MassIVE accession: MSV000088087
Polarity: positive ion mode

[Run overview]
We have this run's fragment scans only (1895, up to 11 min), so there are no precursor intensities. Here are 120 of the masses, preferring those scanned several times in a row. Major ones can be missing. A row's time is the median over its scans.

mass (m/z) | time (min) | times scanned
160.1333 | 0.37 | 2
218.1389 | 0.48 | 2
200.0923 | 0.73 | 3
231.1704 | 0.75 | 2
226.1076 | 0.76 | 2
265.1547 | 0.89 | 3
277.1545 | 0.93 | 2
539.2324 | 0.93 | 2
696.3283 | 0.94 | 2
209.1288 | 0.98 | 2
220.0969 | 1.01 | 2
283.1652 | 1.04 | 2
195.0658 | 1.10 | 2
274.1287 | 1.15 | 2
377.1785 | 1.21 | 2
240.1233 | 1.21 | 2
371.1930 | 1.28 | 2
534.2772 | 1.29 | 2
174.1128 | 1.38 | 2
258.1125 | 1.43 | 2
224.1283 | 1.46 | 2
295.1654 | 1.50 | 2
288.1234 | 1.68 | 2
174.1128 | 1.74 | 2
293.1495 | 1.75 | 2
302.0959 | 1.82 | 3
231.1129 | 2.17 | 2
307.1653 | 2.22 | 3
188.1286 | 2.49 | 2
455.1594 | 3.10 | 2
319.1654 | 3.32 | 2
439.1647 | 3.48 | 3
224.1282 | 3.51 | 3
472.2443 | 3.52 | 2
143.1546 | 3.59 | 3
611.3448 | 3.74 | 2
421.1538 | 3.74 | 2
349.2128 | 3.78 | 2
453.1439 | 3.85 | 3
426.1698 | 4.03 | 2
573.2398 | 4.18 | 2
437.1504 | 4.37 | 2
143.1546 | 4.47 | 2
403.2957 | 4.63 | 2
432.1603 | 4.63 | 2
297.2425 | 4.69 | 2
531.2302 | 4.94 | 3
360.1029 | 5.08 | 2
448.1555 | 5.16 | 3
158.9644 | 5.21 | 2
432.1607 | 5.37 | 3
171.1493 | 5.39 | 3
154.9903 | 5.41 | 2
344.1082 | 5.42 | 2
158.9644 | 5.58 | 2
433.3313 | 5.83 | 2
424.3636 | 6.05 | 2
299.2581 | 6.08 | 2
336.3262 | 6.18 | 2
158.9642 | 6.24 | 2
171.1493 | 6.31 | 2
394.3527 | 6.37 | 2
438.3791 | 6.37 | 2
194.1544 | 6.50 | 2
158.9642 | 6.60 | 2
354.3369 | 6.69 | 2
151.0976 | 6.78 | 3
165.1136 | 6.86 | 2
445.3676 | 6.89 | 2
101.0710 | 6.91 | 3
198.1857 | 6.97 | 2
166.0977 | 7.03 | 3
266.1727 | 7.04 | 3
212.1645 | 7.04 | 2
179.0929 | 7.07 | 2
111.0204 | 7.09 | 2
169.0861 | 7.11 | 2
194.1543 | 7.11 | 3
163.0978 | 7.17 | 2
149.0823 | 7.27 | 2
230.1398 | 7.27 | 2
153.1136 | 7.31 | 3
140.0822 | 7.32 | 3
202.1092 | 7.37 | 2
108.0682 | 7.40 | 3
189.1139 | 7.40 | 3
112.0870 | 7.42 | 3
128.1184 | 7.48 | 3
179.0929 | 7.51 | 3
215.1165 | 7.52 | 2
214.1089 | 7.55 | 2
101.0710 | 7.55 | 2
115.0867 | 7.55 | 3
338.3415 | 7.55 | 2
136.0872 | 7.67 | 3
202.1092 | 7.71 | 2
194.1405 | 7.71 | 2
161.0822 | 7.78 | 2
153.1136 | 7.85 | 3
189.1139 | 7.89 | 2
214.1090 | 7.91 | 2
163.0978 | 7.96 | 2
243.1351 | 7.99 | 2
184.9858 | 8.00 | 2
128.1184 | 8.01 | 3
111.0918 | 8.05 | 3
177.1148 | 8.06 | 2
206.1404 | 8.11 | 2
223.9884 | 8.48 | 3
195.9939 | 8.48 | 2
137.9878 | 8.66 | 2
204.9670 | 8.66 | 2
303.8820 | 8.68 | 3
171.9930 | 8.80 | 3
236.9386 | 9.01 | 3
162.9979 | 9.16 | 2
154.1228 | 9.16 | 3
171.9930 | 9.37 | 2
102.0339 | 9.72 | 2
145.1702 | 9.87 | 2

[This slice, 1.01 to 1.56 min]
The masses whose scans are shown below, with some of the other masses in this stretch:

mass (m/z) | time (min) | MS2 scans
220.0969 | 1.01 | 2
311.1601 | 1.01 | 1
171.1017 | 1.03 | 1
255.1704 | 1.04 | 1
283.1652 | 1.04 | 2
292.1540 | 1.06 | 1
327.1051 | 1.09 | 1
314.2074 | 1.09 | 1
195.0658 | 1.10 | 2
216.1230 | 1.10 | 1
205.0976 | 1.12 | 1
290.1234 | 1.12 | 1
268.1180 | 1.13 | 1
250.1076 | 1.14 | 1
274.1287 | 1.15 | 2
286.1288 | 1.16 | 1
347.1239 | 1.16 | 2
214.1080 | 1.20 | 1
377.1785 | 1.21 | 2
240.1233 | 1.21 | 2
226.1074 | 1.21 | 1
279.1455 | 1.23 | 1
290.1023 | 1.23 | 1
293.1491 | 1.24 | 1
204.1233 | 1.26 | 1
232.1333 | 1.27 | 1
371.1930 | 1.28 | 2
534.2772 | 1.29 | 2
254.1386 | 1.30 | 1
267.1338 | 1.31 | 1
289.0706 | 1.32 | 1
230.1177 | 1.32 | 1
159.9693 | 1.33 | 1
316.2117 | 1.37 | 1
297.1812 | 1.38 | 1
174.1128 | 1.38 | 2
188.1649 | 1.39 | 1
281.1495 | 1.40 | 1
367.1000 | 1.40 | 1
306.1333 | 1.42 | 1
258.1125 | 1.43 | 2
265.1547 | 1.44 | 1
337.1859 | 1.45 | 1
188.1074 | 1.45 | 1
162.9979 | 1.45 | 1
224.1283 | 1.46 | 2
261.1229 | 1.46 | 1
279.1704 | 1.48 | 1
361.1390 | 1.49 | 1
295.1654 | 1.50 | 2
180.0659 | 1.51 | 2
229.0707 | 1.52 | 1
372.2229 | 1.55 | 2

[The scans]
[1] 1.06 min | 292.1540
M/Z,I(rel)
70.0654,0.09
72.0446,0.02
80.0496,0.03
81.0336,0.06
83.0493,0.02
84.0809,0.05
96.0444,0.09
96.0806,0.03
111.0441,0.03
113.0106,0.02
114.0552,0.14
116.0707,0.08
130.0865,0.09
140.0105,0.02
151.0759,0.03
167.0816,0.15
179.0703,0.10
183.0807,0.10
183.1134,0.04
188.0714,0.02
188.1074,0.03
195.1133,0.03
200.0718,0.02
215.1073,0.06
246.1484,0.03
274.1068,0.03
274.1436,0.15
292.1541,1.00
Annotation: Likely formula C16H21NO4 ([M+H]+, ion C16H22NO4+). A better scan would help confirm this.
Fragment ions: 292.1541 C16H22NO4+ (precursor); 274.1436 C16H20NO3+ (loss of H2O); 246.1484 C15H20NO2+ (loss of CH2O2); 215.1073 C14H15O2+ (loss of C2H7NO2); 188.1074 C12H14NO+; 188.0714 C11H10NO2+; 183.0807 C13H11O+; 179.0703 C10H11O3+; 151.0759 C9H11O2+; 140.0105 C6H4O4+•; 130.0865 C6H12NO2+; 116.0707 C5H10NO2+; 114.0552 C5H8NO2+; 113.0106 C4H3NO3+•; 111.0441 C6H7O2+; 96.0806 C6H10N+; 96.0444 C5H6NO+; 84.0809 C5H10N+; 83.0493 C5H7O+; 81.0336 C5H5O+; 80.0496 C5H6N+; 72.0446 C3H6NO+; 70.0654 C4H8N+

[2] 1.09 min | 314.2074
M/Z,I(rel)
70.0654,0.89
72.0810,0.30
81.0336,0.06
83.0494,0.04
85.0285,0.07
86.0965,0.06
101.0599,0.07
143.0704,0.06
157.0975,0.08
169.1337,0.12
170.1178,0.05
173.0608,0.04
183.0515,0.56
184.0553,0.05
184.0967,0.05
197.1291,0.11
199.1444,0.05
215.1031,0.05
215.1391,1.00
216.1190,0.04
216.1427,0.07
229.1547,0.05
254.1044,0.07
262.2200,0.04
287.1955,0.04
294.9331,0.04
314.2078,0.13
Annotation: Tentatively Val-Pro-Val, CC(C)C(N)C(=O)N1CCCC1C(=O)NC(C(=O)O)C(C)C or a related isomer (C15H27N3O4, [M+H]+).
Fragment ions: 314.2078 C15H28N3O4+ (precursor); 229.1547 C11H21N2O3+ (loss of C4H7NO); 215.1391 C10H19N2O3+ (loss of C5H9NO); 215.1031 C9H15N2O4+ (loss of C6H13N); 199.1444 C10H19N2O2+; 197.1291 C10H17N2O2+; 184.0967 C9H14NO3+; 170.1178 C9H16NO2+; 169.1337 C9H17N2O+; 157.0975 C7H13N2O2+; 143.0704 C7H11O3+; 101.0599 C5H9O2+; 86.0965 C5H12N+; 85.0285 C4H5O2+; 83.0494 C5H7O+; 81.0336 C5H5O+; 72.0810 C4H10N+; 70.0654 C4H8N+

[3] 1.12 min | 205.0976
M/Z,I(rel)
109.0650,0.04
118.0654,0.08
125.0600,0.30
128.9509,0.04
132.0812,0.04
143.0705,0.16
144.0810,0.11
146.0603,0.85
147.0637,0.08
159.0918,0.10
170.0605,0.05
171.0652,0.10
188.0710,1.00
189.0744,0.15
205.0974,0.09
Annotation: Formula C11H12N2O2, ion [M+H]+. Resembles Tryptophan (NC(Cc1c[nH]c2ccccc12)C(=O)O) but not peak for peak; possibly an isomer. Ambiguous: O=C(O)CNCc1c[nH]c2ccccc12 fits too. (Indoles and derivatives).
Fragment ions: 205.0974 C11H13N2O2+ (precursor); 188.0710 C11H10NO2+ (loss of NH3); 170.0605 C11H8NO+ (loss of H2O + NH3); 159.0918 C10H11N2+ (loss of CH2O2); 146.0603 C9H8NO+ (loss of C2H5NO); 144.0810 C10H10N+ (loss of CH3NO2); 132.0812 C9H10N+ (loss of C2H3NO2); 118.0654 C8H8N+ (loss of C3H5NO2)

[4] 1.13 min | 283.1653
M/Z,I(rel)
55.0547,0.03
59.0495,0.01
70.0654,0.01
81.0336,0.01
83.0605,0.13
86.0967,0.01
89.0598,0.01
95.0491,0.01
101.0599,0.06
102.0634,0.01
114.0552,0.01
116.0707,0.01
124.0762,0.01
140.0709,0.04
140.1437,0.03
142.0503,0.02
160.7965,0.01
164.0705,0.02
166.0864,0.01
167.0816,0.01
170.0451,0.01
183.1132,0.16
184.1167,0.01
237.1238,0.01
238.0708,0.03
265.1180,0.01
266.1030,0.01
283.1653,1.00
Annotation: Likely formula C14H22N2O4 ([M+H]+, ion C14H23N2O4+). A better scan would help confirm this.
Fragment ions: 283.1653 C14H23N2O4+ (precursor); 237.1238 C12H17N2O3+ (loss of C2H6O); 183.1132 C9H15N2O2+; 170.0451 C7H8NO4+; 167.0816 C8H11N2O2+; 166.0864 C9H12NO2+; 164.0705 C9H10NO2+; 142.0503 C6H8NO3+; 140.1437 C9H18N+; 140.0709 C7H10NO2+; 124.0762 C7H10NO+; 116.0707 C5H10NO2+; 114.0552 C5H8NO2+; 101.0599 C5H9O2+; 95.0491 C6H7O+; 86.0967 C5H12N+; 83.0605 C4H7N2+; 81.0336 C5H5O+; 70.0654 C4H8N+; 59.0495 C3H7O+; 55.0547 C4H7+

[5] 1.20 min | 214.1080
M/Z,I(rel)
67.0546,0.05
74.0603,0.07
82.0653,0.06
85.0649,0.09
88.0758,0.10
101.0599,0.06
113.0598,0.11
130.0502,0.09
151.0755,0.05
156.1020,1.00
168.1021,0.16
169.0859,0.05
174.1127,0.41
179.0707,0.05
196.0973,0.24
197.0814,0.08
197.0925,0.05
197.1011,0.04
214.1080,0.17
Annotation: Likely formula C10H15NO4 ([M+H]+, ion C10H16NO4+).
Fragment ions: 214.1080 C10H16NO4+ (precursor); 197.0814 C10H13O4+ (loss of NH3); 196.0973 C10H14NO3+ (loss of H2O); 179.0707 C10H11O3+ (loss of H2O + NH3); 169.0859 C9H13O3+ (loss of CH3NO); 168.1021 C9H14NO2+ (loss of CH2O2); 156.1020 C8H14NO2+ (loss of C2H2O2); 151.0755 C9H11O2+ (loss of CH5NO2); 130.0502 C5H8NO3+ (loss of C5H8O); 113.0598 C6H9O2+; 101.0599 C5H9O2+; 88.0758 C4H10NO+; 85.0649 C5H9O+; 82.0653 C5H8N+; 74.0603 C3H8NO+; 67.0546 C5H7+

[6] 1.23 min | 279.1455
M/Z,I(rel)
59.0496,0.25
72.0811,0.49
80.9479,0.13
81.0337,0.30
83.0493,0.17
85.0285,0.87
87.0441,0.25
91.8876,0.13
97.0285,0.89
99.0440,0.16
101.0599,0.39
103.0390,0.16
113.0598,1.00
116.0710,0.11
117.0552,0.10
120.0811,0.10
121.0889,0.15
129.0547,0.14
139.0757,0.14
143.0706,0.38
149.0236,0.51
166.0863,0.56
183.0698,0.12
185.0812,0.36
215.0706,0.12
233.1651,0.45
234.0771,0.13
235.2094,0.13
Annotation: Tentative composition C13H19N4O3+. Another ion of the same compound would help confirm this.
Fragment ions: 166.0863 C9H12NO2+; 149.0236 C8H5O3+; 143.0706 C7H11O3+; 139.0757 C8H11O2+; 129.0547 C6H9O3+; 121.0889 C8H11N+•; 120.0811 C8H10N+; 117.0552 C5H9O3+; 116.0710 C5H10NO2+; 113.0598 C6H9O2+; 103.0390 C4H7O3+; 101.0599 C5H9O2+; 99.0440 C5H7O2+; 97.0285 C5H5O2+; 87.0441 C4H7O2+; 85.0285 C4H5O2+; 83.0493 C5H7O+; 81.0337 C5H5O+; 72.0811 C4H10N+; 59.0496 C3H7O+

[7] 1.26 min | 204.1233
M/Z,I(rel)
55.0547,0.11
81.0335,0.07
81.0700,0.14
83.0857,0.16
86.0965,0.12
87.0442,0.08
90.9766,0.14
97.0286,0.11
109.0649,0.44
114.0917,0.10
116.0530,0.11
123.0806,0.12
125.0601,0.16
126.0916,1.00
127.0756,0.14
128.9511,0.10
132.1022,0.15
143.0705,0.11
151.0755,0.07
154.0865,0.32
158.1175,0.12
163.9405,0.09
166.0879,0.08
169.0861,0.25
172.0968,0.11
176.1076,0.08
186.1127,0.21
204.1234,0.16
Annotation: Composition C9H18NO4+; not identified further.
Fragment ions: 204.1234 C9H18NO4+ (precursor); 186.1127 C9H16NO3+ (loss of H2O); 172.0968 C8H14NO3+ (loss of CH4O); 169.0861 C9H13O3+ (loss of H2O + NH3); 158.1175 C8H16NO2+ (loss of CH2O2); 154.0865 C8H12NO2+; 151.0755 C9H11O2+ (loss of 2 H2O + NH3); 143.0705 C7H11O3+ (loss of C2H7NO); 132.1022 C6H14NO2+ (loss of C3H4O2); 127.0756 C7H11O2+ (loss of C2H7NO2); 126.0916 C7H12NO+ (loss of C2H6O3); 125.0601 C7H9O2+; 123.0806 C8H11O+; 114.0917 C6H12NO+ (loss of C3H6O3); 109.0649 C7H9O+; 97.0286 C5H5O2+; 87.0442 C4H7O2+; 86.0965 C5H12N+; 83.0857 C6H11+; 81.0700 C6H9+; 81.0335 C5H5O+; 55.0547 C4H7+

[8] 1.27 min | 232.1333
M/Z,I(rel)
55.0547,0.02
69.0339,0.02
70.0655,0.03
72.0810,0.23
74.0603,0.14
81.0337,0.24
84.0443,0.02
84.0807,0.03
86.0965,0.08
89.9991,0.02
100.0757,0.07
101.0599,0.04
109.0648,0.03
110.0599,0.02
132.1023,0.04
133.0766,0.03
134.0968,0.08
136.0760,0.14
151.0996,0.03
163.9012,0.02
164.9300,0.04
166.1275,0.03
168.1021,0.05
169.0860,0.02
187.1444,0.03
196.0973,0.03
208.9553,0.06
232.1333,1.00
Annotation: Composition C14H18NO2+; not identified further.
Fragment ions: 232.1333 C14H18NO2+ (precursor); 168.1021 C9H14NO2+ (loss of C5H4); 151.0996 C9H13NO+•; 136.0760 C8H10NO+ (loss of C6H8O); 134.0968 C9H12N+ (loss of C5H6O2); 132.1023 C6H14NO2+; 110.0599 C6H8NO+; 109.0648 C7H9O+; 101.0599 C5H9O2+; 100.0757 C5H10NO+; 86.0965 C5H12N+; 84.0807 C5H10N+; 84.0443 C4H6NO+; 81.0337 C5H5O+; 74.0603 C3H8NO+; 72.0810 C4H10N+; 70.0655 C4H8N+; 69.0339 C4H5O+; 55.0547 C4H7+

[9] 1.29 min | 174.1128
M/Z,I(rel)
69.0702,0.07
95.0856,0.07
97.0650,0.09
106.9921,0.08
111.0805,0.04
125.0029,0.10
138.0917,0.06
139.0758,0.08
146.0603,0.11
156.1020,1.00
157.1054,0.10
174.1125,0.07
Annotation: Composition C8H16NO3+; not identified further.
Fragment ions: 174.1125 C8H16NO3+ (precursor); 156.1020 C8H14NO2+ (loss of H2O); 139.0758 C8H11O2+ (loss of H2O + NH3); 138.0917 C8H12NO+ (loss of 2 H2O); 111.0805 C7H11O+ (loss of CH5NO2); 97.0650 C6H9O+ (loss of C2H7NO2); 95.0856 C7H11+ (loss of CH5NO3); 69.0702 C5H9+

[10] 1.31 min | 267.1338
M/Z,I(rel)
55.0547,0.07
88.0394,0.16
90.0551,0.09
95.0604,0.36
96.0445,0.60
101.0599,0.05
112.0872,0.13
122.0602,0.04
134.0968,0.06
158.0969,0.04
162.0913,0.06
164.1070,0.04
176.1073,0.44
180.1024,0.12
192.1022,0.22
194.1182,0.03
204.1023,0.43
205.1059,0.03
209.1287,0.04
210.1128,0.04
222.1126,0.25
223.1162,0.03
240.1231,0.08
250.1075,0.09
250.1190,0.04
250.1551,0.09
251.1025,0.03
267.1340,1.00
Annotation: Tentative composition C13H19N2O4+.
Fragment ions: 267.1340 C13H19N2O4+ (precursor); 251.1025 C12H15N2O4+ (loss of CH4); 250.1075 C13H16NO4+ (loss of NH3); 240.1231 C12H18NO4+ (loss of HCN); 222.1126 C12H16NO3+ (loss of CH3NO); 210.1128 C11H16NO3+ (loss of C2H3NO); 209.1287 C11H17N2O2+ (loss of C2H2O2); 204.1023 C12H14NO2+ (loss of CH5NO2); 194.1182 C11H16NO2+ (loss of C2H3NO2); 192.1022 C11H14NO2+ (loss of C2H5NO2); 180.1024 C10H14NO2+ (loss of C3H5NO2); 176.1073 C11H14NO+ (loss of C2H5NO3); 164.1070 C10H14NO+; 162.0913 C10H12NO+; 158.0969 C11H12N+; 134.0968 C9H12N+; 122.0602 C7H8NO+; 101.0599 C5H9O2+; 96.0445 C5H6NO+; 95.0604 C5H7N2+; 90.0551 C3H8NO2+; 88.0394 C3H6NO2+; 55.0547 C4H7+

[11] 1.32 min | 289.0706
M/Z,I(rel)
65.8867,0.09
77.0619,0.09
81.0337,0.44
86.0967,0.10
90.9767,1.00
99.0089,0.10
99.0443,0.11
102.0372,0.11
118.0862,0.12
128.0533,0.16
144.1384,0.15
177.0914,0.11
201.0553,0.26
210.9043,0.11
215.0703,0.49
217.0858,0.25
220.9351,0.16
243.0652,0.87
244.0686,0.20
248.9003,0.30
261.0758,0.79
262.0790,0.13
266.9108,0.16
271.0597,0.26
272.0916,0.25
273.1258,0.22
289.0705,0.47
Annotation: Neutral losses: H2O to 271.0597, CO to 261.0758, CH2O2 to 243.0652, C2H2O3 to 215.0703. Small ions: 118.0862 C5H12NO2+, 99.0443 C5H7O2+, 86.0967 C5H12N+, 81.0337 C5H5O+. No confident formula. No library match.

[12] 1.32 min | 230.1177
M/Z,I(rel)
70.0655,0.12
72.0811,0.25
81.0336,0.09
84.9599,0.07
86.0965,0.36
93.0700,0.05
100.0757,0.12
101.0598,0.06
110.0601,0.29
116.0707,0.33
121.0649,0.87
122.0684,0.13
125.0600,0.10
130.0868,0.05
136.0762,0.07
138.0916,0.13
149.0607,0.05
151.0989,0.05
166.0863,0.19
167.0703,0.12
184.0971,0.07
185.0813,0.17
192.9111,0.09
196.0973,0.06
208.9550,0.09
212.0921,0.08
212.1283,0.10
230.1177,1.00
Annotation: Composition C14H16NO2+; not identified further.
Ranked candidates for C14H15NO2 [M+H]+: Oc1ccc(CCNc2ccc(O)cc2)cc1 (in silico): 0.09; 4-[1-(4-hydroxyanilino)ethyl]phenol, CC(Nc1ccc(O)cc1)c1ccc(O)cc1: 0.08; none of these: 0.83
Fragment ions: 230.1177 C14H16NO2+ (precursor); 166.0863 C9H12NO2+ (loss of C5H4); 149.0607 C9H9O2+ (loss of C5H7N); 138.0916 C8H12NO+ (loss of C6H4O); 136.0762 C8H10NO+ (loss of C6H6O); 130.0868 C6H12NO2+; 125.0600 C7H9O2+; 121.0649 C8H9O+; 116.0707 C5H10NO2+; 110.0601 C6H8NO+; 101.0598 C5H9O2+; 100.0757 C5H10NO+; 93.0700 C7H9+; 81.0336 C5H5O+; 72.0811 C4H10N+; 70.0655 C4H8N+

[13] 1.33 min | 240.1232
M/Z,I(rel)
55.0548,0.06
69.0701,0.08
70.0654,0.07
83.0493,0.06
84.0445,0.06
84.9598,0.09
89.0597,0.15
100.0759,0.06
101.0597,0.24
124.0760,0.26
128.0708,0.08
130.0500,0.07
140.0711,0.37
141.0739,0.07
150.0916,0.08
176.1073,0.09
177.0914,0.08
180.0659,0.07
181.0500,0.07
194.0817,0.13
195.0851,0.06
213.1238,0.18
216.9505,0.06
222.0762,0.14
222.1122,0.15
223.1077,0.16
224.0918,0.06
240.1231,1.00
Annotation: Likely formula C12H17NO4 ([M+H]+, ion C12H18NO4+).
Fragment ions: 240.1231 C12H18NO4+ (precursor); 224.0918 C11H14NO4+ (loss of CH4); 222.1122 C12H16NO3+ (loss of H2O); 194.0817 C10H12NO3+ (loss of C2H6O); 181.0500 C9H9O4+ (loss of C3H9N); 180.0659 C9H10NO3+ (loss of C3H8O); 177.0914 C11H13O2+ (loss of CH5NO2); 176.1073 C11H14NO+ (loss of CH2O2 + H2O); 150.0916 C9H12NO+ (loss of C3H6O3); 140.0711 C7H10NO2+; 130.0500 C5H8NO3+; 128.0708 C6H10NO2+; 124.0760 C7H10NO+; 101.0597 C5H9O2+; 100.0759 C5H10NO+; 89.0597 C4H9O2+; 84.0445 C4H6NO+; 83.0493 C5H7O+; 70.0654 C4H8N+; 69.0701 C5H9+; 55.0548 C4H7+

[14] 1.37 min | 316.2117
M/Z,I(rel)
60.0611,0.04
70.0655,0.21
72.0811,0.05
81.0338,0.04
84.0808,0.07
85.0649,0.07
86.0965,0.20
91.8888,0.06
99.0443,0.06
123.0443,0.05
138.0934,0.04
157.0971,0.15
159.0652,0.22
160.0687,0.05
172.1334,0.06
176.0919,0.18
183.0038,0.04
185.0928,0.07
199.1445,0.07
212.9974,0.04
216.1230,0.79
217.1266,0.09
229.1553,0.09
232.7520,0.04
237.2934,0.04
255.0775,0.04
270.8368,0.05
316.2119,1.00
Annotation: [M+H]+ of C16H29NO5; best candidate, uncertain: COC(=O)CCC(=O)OCCN1C(C)(C)CC(O)CC1(C)C.
Ranked candidates for C16H29NO5 [M+H]+: COC(=O)CCC(=O)OCCN1C(C)(C)CC(O)CC1(C)C: 0.53; C=C(CC(=O)OC)OOCCN1C(C)(C)CC(O)CC1(C)C: 0.04; none of these: 0.43
Fragment ions: 316.2119 C16H30NO5+ (precursor); 216.1230 C10H18NO4+; 176.0919 C7H14NO4+; 172.1334 C9H18NO2+; 159.0652 C7H11O4+; 123.0443 C7H7O2+; 99.0443 C5H7O2+; 86.0965 C5H12N+; 85.0649 C5H9O+; 84.0808 C5H10N+; 81.0338 C5H5O+; 72.0811 C4H10N+; 70.0655 C4H8N+

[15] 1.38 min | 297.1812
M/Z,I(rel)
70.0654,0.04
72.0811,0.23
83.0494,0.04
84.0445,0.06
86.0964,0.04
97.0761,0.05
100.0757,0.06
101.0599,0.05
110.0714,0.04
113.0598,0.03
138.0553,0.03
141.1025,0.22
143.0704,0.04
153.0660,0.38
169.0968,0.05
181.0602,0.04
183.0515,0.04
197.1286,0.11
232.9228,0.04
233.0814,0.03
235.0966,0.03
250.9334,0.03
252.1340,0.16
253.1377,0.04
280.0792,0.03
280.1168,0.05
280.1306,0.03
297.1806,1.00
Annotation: Composition C15H25N2O4+; not identified further.
Fragment ions: 297.1806 C15H25N2O4+ (precursor); 197.1286 C10H17N2O2+; 181.0602 C8H9N2O3+; 169.0968 C8H13N2O2+; 153.0660 C7H9N2O2+; 143.0704 C7H11O3+; 141.1025 C7H13N2O+; 138.0553 C7H8NO2+; 113.0598 C6H9O2+; 101.0599 C5H9O2+; 100.0757 C5H10NO+; 97.0761 C5H9N2+; 86.0964 C5H12N+; 84.0445 C4H6NO+; 83.0494 C5H7O+; 72.0811 C4H10N+; 70.0654 C4H8N+

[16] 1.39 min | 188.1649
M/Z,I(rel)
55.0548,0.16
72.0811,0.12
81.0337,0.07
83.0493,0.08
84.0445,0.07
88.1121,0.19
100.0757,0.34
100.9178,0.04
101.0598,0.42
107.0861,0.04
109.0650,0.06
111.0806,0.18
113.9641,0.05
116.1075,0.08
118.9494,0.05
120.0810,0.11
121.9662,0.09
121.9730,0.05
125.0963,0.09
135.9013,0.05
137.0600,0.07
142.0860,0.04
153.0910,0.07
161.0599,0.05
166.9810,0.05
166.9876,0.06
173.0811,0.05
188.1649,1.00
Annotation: Likely formula C10H21NO2 ([M+H]+, ion C10H22NO2+).
Fragment ions: 188.1649 C10H22NO2+ (precursor); 125.0963 C8H13O+; 116.1075 C6H14NO+ (loss of C4H8O); 111.0806 C7H11O+; 107.0861 C8H11+; 101.0598 C5H9O2+ (loss of C5H13N); 100.0757 C5H10NO+ (loss of C5H12O); 88.1121 C5H14N+; 84.0445 C4H6NO+; 83.0493 C5H7O+; 81.0337 C5H5O+; 72.0811 C4H10N+; 55.0548 C4H7+

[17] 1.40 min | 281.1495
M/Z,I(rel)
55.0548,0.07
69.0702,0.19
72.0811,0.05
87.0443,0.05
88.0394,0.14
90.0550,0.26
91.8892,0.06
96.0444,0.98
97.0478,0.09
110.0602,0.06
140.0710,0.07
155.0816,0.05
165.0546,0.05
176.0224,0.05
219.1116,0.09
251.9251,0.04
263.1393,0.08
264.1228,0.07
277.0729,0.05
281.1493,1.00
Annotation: Tentative composition C14H21N2O4+.
Fragment ions: 281.1493 C14H21N2O4+ (precursor); 264.1228 C14H18NO4+ (loss of NH3); 263.1393 C14H19N2O3+ (loss of H2O); 165.0546 C9H9O3+; 155.0816 C7H11N2O2+; 140.0710 C7H10NO2+; 110.0602 C6H8NO+; 96.0444 C5H6NO+; 90.0550 C3H8NO2+; 88.0394 C3H6NO2+; 87.0443 C4H7O2+; 72.0811 C4H10N+; 69.0702 C5H9+; 55.0548 C4H7+

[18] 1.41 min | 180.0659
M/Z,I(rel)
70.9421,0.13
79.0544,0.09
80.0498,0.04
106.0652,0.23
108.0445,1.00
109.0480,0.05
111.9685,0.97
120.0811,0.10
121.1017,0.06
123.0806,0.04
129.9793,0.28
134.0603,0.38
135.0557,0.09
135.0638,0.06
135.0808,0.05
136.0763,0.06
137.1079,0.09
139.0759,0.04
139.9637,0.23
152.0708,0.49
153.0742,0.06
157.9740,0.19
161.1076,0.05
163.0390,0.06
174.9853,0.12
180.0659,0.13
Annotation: Composition C9H10NO3+; not identified further.
Ranked candidates: 2-[2-formyl-5-(hydroxymethyl)pyrrol-1-yl]propanoic acid, CC(C(=O)O)n1c(C=O)ccc1CO as [M+H-H2O]+ (in silico): 0.09; CC1C(=O)OCc2ccc(C=O)n21 as [M+H]+: 0.08; none of these: 0.83
Fragment ions: 180.0659 C9H10NO3+ (precursor); 163.0390 C9H7O3+ (loss of NH3); 152.0708 C8H10NO2+ (loss of CO); 136.0763 C8H10NO+ (loss of CO2); 134.0603 C8H8NO+ (loss of CH2O2); 108.0445 C6H6NO+ (loss of C3H4O2); 106.0652 C7H8N+ (loss of C2H2O3); 80.0498 C5H6N+; 79.0544 C6H7+

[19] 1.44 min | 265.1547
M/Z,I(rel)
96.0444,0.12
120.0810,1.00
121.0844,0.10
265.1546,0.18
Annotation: Level 2: Phenylalanylvaline | C14H20N2O3 | [M+H]+ | CC(C)C(NC(=O)C(N)Cc1ccccc1)C(=O)O. Compound class: Carboxylic acids and derivatives.
Fragment ions: 265.1546 C14H21N2O3+ (precursor); 120.0810 C8H10N+ phenylalanine immonium

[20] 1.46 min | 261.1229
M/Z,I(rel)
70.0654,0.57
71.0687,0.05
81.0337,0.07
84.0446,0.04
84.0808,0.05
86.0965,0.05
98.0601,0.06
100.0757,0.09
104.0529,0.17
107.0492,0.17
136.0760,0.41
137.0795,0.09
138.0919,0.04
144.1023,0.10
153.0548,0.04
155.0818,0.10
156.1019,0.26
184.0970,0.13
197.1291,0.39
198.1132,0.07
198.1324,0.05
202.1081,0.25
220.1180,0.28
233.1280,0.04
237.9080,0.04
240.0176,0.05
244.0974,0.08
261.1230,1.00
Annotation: [M+H]+ of C14H16N2O3; probably cyclo(tyrosyl-prolyl), O=C1NC(Cc2ccc(O)cc2)C(=O)N2CCCC12 or a near isomer.
Ranked candidates for C14H16N2O3 [M+H]+: cyclo(tyrosyl-prolyl), O=C1NC(Cc2ccc(O)cc2)C(=O)N2CCCC12: 0.13; none of these: 0.87
Fragment ions: 261.1230 C14H17N2O3+ (precursor); 244.0974 C14H14NO3+ (loss of NH3); 233.1280 C13H17N2O2+ (loss of CO); 184.0970 C9H14NO3+ (loss of C5H3N); 156.1019 C8H14NO2+; 155.0818 C7H11N2O2+; 153.0548 C8H9O3+; 138.0919 C8H12NO+; 136.0760 C8H10NO+; 107.0492 C7H7O+; 100.0757 C5H10NO+; 98.0601 C5H8NO+; 86.0965 C5H12N+; 84.0808 C5H10N+; 84.0446 C4H6NO+; 81.0337 C5H5O+; 70.0654 C4H8N+

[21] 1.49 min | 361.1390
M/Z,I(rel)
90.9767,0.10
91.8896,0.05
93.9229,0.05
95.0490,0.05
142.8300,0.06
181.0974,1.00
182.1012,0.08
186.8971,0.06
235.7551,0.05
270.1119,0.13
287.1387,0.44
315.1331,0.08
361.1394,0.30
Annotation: Likely formula C18H20N2O6 ([M+H]+, ion C18H21N2O6+).
Fragment ions: 361.1394 C18H21N2O6+ (precursor); 287.1387 C16H19N2O3+ (loss of C2H2O3); 270.1119 C16H16NO3+ (loss of C2H5NO3); 181.0974 C9H13N2O2+; 95.0490 C6H7O+

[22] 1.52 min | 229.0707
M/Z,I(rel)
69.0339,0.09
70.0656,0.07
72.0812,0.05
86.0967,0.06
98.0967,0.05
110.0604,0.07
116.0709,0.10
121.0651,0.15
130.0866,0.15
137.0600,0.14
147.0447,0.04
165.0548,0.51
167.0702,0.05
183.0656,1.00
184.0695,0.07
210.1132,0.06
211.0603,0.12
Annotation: Likely formula C10H12O6 ([M+H]+, ion C10H13O6+).
Ranked candidates for C10H12O6 [M+H]+: CC1(C(=O)O)C=C(O)C(C)(C(=O)O)C=C1O: 0.20; O=C(O)C1CC2(C(=O)O)C=CC(O)C(C2)O1: 0.17; none of these: 0.63
Fragment ions: 211.0603 C10H11O5+ (loss of H2O); 183.0656 C9H11O4+ (loss of CH2O2); 167.0702 C9H11O3+ (loss of CH2O3); 165.0548 C9H9O3+ (loss of CH2O2 + H2O); 147.0447 C9H7O2+; 137.0600 C8H9O2+ (loss of C2H4O4); 121.0651 C8H9O+; 69.0339 C4H5O+

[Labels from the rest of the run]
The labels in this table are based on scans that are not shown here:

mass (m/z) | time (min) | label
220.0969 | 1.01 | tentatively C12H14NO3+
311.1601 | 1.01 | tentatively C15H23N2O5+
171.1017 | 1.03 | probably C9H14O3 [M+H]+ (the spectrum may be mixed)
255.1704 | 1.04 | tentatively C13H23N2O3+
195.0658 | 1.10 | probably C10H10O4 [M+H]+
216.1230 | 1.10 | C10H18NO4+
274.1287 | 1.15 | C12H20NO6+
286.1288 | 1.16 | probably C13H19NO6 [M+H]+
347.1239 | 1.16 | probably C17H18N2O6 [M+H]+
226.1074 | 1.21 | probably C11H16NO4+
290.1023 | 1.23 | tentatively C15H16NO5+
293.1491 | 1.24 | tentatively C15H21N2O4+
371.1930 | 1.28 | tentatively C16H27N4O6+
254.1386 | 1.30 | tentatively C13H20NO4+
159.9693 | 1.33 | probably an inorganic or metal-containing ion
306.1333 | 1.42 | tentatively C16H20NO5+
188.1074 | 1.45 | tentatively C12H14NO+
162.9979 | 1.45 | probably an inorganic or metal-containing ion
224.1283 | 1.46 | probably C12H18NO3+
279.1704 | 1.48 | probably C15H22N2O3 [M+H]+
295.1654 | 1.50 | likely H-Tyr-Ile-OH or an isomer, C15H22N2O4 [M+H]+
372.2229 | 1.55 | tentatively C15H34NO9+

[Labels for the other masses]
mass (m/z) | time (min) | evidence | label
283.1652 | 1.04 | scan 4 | probably C14H22N2O4 [M+H]+
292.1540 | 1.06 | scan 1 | probably C16H21NO4 [M+H]+
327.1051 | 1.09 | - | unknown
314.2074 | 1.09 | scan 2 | tentatively Val-Pro-Val or an isomer, C15H27N3O4 [M+H]+
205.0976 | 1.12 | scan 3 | tentatively Tryptophan or an isomer, C11H12N2O2 [M+H]+
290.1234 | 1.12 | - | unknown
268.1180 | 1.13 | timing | probably [M+H-H2O]+ of the molecule that gives 286.1288 (C13H19NO6)
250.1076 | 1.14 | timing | probably [M+H-2H2O]+ of the molecule that gives 286.1288 (C13H19NO6)
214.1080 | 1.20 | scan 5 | probably C10H15NO4 [M+H]+
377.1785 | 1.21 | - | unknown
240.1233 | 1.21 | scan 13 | probably C12H17NO4 [M+H]+
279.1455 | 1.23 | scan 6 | tentatively C13H19N4O3+
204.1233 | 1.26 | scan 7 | C9H18NO4+
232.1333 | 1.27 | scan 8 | C14H18NO2+
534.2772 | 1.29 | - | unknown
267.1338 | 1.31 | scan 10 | tentatively C13H19N2O4+
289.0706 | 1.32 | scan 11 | unknown
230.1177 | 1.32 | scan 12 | C14H16NO2+
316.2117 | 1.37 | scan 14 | tentatively COC(=O)CCC(=O)OCCN1C(C)(C)CC(O)CC1(C)C, C16H29NO5 [M+H]+, usually a lab contaminant
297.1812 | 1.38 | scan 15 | C15H25N2O4+
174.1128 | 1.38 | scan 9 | C8H16NO3+
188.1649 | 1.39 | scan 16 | probably C10H21NO2 [M+H]+
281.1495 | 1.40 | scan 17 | tentatively C14H21N2O4+
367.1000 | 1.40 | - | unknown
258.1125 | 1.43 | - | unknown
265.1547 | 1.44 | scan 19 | putatively Phenylalanylvaline, C14H20N2O3 [M+H]+
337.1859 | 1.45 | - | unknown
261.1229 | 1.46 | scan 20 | likely cyclo(tyrosyl-prolyl) or an isomer, C14H16N2O3 [M+H]+
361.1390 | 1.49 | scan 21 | probably C18H20N2O6 [M+H]+
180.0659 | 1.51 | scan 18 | C9H10NO3+
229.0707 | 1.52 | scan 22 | probably C10H12O6 [M+H]+

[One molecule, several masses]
- At 1.16 min, 3 masses probably come from one molecule, C13H19NO6: 286.1288 [M+H]+, 268.1180 [M+H-H2O]+ and 250.1076 [M+H-2H2O]+.